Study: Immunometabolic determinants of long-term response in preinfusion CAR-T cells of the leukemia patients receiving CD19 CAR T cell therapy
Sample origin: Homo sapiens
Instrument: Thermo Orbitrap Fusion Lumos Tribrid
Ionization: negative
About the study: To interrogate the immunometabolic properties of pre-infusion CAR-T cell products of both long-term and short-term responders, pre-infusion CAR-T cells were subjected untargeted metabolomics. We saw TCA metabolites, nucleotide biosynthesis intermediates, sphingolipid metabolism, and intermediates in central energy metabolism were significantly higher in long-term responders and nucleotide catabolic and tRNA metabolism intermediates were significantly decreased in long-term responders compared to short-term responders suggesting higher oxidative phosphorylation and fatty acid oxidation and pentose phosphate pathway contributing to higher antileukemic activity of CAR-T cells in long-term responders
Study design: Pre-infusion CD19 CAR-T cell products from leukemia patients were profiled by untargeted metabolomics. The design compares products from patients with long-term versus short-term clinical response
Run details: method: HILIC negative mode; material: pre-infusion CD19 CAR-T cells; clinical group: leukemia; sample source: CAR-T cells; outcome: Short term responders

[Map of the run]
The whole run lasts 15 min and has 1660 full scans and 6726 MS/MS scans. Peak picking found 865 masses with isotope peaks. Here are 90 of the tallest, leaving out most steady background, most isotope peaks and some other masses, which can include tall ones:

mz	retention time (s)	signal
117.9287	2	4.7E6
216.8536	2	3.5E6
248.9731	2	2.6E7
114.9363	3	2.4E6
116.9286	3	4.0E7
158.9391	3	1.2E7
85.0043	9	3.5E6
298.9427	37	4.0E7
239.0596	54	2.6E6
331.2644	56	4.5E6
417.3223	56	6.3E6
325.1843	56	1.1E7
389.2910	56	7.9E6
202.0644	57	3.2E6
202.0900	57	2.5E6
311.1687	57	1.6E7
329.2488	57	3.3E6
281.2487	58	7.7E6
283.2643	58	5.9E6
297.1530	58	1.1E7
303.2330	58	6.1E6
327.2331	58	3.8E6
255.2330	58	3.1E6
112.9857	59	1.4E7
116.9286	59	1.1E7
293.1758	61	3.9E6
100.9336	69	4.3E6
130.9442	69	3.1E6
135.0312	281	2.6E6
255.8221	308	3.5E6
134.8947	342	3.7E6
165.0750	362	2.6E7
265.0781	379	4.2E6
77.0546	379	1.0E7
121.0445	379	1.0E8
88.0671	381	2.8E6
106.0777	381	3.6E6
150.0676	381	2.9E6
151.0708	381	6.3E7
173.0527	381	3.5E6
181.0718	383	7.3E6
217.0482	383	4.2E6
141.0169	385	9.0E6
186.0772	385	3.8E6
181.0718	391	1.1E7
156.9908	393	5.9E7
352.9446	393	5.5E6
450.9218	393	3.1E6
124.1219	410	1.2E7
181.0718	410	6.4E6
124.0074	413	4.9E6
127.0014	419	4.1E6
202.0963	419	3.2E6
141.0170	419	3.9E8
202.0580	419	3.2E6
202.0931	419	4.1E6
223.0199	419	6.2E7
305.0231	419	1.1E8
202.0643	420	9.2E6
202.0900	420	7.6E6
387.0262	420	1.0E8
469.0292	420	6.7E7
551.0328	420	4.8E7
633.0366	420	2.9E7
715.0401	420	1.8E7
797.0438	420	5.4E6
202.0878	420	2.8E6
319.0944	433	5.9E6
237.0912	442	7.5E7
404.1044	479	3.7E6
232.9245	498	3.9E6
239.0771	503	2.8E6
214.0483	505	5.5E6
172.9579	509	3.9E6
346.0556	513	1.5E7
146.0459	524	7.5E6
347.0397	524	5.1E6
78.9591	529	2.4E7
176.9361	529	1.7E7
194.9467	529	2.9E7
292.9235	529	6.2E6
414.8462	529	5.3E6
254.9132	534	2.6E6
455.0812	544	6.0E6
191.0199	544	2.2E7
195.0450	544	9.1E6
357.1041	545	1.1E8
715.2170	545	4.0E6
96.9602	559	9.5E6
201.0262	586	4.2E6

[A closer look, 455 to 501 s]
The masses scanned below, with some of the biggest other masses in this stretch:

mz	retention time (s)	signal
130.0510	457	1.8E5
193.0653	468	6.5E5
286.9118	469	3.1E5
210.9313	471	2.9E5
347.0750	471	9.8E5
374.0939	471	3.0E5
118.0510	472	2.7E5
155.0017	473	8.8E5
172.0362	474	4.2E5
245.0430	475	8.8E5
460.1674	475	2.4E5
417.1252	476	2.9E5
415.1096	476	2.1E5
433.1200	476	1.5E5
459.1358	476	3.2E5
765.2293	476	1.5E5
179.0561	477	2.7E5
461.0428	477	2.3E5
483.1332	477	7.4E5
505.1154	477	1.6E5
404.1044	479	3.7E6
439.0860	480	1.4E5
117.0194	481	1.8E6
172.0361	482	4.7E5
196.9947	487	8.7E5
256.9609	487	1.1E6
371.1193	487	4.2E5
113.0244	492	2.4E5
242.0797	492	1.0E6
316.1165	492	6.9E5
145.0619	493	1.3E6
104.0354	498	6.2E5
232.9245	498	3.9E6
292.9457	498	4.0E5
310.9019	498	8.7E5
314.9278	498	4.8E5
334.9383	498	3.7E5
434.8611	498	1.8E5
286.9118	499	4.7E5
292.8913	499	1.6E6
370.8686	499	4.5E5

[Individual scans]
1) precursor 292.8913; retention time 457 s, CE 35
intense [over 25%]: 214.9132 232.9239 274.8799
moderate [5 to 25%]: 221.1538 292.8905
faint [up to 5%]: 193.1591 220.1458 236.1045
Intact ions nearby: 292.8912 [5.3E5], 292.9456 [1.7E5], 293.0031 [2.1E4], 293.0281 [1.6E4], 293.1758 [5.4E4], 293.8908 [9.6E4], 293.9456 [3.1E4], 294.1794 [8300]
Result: Likely inorganic or metal-containing ion. Estimated probability 0.80.

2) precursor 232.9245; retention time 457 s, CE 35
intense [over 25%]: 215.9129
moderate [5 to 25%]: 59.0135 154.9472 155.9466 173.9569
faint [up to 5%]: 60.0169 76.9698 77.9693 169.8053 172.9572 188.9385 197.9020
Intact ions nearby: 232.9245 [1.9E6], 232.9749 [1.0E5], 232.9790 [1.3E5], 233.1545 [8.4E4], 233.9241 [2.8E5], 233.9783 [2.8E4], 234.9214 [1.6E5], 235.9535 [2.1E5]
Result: Likely inorganic or metal-containing ion. Estimated probability 0.80.

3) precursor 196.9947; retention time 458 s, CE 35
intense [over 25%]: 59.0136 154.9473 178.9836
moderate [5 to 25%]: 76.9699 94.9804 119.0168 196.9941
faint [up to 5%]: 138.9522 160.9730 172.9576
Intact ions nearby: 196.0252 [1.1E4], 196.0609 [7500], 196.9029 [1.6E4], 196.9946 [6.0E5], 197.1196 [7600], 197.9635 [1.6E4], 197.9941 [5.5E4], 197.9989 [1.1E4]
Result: Likely inorganic or metal-containing ion. This scan alone may not settle the call. Estimated probability 0.78.

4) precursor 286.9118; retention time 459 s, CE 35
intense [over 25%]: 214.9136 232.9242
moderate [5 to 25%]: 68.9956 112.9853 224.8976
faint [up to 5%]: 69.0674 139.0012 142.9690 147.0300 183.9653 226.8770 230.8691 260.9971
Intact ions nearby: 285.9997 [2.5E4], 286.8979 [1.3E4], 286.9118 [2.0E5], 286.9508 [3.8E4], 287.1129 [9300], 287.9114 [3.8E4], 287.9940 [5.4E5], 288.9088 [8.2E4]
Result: Likely inorganic or metal-containing ion. Estimated probability 0.80.

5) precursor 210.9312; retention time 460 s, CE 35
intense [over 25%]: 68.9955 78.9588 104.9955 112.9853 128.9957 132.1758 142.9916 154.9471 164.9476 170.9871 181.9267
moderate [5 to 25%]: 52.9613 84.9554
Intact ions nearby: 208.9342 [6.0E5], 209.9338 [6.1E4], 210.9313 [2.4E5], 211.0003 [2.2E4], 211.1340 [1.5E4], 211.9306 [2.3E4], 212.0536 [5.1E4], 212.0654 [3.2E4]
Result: Likely inorganic or metal-containing ion. Estimated probability 0.80.

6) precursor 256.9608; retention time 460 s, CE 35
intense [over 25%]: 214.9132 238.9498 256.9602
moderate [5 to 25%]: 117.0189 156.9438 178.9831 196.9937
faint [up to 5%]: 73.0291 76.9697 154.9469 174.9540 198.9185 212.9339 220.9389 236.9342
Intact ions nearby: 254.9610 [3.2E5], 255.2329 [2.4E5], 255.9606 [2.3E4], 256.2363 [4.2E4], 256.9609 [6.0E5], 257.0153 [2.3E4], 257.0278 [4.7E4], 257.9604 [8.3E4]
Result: Likely inorganic or metal-containing ion. Estimated probability 0.80.

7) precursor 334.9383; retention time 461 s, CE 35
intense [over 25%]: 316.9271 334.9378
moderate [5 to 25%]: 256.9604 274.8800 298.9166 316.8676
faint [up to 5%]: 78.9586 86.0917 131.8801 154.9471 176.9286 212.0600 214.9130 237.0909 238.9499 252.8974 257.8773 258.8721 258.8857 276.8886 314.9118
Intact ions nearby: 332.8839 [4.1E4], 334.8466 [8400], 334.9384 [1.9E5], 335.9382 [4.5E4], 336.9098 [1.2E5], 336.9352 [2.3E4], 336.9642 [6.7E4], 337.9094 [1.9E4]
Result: Likely inorganic or metal-containing ion. Estimated probability 0.80.

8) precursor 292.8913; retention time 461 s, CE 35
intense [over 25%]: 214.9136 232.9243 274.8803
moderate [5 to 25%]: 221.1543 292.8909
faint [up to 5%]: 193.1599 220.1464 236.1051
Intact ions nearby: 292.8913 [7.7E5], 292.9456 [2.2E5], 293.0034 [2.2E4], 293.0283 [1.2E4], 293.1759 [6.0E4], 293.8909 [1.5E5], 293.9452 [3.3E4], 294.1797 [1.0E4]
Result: Likely inorganic or metal-containing ion. Estimated probability 0.80.

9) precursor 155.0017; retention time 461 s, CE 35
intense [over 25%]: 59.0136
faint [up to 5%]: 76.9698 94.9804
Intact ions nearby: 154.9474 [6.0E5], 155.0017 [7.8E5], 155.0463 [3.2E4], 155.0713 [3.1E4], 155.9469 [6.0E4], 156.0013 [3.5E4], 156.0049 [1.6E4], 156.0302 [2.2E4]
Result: Best ion formula, uncertain: C3H7O5S-. The call may need more than this one scan. Estimated probability 0.84.
Ranked candidates for C3H8O5S [M-H]-: LLQ, O=S(=O)(O)CC(O)CO, p=0.45; 2,2-dihydroxypropane-1-sulfonic acid, CC(O)(O)CS(=O)(=O)O, p=0.03; not listed, p=0.52

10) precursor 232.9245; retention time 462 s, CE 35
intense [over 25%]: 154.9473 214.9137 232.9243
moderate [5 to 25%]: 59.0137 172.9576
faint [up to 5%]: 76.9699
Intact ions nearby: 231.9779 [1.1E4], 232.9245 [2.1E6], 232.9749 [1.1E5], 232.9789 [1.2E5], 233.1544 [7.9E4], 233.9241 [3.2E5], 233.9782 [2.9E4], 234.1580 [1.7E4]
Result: Likely inorganic or metal-containing ion. Estimated probability 0.80.

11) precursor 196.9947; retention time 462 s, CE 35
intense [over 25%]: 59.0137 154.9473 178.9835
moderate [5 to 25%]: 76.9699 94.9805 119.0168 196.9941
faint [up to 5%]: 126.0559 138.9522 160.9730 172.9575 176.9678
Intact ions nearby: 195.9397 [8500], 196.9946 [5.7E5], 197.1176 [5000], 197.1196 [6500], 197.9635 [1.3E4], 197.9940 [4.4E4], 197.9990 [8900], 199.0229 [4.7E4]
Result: Likely inorganic or metal-containing ion. This scan alone may not settle the call. Estimated probability 0.78.

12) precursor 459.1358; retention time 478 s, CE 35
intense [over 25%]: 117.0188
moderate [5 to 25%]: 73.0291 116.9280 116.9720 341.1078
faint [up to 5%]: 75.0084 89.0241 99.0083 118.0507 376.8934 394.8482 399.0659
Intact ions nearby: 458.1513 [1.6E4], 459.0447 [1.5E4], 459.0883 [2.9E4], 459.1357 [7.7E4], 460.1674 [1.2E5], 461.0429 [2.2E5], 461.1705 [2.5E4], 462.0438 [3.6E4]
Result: Peaks explained: 341.1078 C12H21O11-, 117.0188 C4H5O4-, 75.0084 C2H3O3-, 73.0291 C3H5O2-. Best ion formula, uncertain: C16H27O15-. Estimated probability 0.76.

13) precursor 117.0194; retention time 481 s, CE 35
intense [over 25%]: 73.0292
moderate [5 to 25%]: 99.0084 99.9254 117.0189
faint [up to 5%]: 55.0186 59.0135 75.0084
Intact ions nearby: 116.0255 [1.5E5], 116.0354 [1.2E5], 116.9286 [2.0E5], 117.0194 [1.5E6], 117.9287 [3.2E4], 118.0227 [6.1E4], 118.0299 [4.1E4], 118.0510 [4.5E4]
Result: Assigned product ions: 99.0084 C4H3O3-, 73.0292 C3H5O2-. Ion formula C4H5O4-; adduct and structure open. Estimated probability 1.00.

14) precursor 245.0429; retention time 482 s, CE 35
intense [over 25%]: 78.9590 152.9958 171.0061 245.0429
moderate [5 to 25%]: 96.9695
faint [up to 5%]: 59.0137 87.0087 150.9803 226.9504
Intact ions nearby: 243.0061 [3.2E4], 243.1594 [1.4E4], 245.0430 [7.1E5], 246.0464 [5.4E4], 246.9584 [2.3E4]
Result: Fragment formulas: 152.9958 C3H6O5P-, 78.9590 O3P-. Ion formula C6H14O8P-; adduct and structure open. Estimated probability 1.00.

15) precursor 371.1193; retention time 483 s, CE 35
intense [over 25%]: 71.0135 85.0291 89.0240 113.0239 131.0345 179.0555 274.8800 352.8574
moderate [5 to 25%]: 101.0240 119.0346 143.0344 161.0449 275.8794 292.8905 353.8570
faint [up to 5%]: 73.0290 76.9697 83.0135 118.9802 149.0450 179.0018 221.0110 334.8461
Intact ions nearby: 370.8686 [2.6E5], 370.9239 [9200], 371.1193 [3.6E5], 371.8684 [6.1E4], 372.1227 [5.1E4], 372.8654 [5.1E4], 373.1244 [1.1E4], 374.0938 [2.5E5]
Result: Assigned product ions: 131.0345 C5H7O4-, 113.0239 C5H5O3-, 89.0240 C3H5O3-, 85.0291 C4H5O2-. Ion formula C13H23O12-; adduct and structure open. Estimated probability 0.99.

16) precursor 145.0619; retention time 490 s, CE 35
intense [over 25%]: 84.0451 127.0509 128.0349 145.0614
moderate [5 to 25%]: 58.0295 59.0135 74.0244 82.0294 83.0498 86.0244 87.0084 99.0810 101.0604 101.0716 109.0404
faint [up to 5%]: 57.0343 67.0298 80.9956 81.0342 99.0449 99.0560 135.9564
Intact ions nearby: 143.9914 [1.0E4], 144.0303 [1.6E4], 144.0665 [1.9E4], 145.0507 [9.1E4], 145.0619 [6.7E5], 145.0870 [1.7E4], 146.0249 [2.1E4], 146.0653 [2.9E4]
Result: Assigned product ions: 128.0349 C5H6NO3-, 127.0509 C5H7N2O2-, 84.0451 C4H6NO-. Neutral formula C5H10N2O3 ([M-H]-); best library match Glutamine, SMILES C(CC(N)C(=O)O)C(=N)O. The isomer Ala-gly (CC(N)C(=O)NCC(=O)O) fits about as well.

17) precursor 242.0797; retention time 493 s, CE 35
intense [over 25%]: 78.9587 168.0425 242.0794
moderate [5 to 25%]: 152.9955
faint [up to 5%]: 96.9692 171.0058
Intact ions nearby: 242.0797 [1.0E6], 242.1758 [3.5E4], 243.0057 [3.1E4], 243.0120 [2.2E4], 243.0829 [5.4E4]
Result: Assigned product ions: 168.0425 C4H11NO4P-, 152.9955 C3H6O5P-, 78.9587 O3P-. Ion formula C7H17NO6P-; adduct and structure open. Estimated probability 1.00.

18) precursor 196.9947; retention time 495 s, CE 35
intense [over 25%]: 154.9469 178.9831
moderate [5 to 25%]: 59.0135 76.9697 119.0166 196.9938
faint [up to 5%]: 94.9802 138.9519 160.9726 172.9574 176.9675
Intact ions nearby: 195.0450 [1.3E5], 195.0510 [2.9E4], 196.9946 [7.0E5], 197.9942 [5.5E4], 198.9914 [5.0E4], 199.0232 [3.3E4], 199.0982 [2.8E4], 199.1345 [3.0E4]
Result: Likely inorganic or metal-containing ion. Estimated probability 0.80.

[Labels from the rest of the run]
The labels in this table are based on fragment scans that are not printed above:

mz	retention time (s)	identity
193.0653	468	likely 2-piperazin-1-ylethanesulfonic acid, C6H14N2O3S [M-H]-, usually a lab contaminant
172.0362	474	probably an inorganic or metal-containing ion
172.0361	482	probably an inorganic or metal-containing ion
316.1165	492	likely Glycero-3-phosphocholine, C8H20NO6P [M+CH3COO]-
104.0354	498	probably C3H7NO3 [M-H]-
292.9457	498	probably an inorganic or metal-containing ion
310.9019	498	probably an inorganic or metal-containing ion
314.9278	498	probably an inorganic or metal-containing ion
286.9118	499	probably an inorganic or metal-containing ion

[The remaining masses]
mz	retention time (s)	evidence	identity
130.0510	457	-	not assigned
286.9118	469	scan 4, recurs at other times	probably an inorganic or metal-containing ion (perhaps background, or a peak's tail)
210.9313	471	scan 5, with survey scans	probably an isotope peak of 208.9342
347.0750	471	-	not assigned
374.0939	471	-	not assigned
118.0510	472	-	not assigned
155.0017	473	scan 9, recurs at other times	tentatively C3H7O5S- (perhaps background, or a peak's tail)
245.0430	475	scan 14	C6H14O8P-
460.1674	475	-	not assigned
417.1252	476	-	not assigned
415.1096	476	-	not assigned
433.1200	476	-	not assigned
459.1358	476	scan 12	tentatively C16H27O15-
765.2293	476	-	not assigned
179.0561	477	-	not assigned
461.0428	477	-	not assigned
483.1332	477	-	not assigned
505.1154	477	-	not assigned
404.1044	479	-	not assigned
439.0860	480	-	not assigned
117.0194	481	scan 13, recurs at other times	C4H5O4- (perhaps background, or a peak's tail)
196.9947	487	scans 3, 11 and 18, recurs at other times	probably an inorganic or metal-containing ion (perhaps background, or a peak's tail)
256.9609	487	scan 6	probably an inorganic or metal-containing ion
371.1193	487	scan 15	C13H23O12-
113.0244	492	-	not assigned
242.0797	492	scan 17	C7H17NO6P-
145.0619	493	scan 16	putatively Glutamine or an isomer, C5H10N2O3 [M-H]-
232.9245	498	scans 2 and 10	probably an inorganic or metal-containing ion
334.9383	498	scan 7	probably an inorganic or metal-containing ion
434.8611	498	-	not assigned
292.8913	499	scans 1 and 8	probably an inorganic or metal-containing ion
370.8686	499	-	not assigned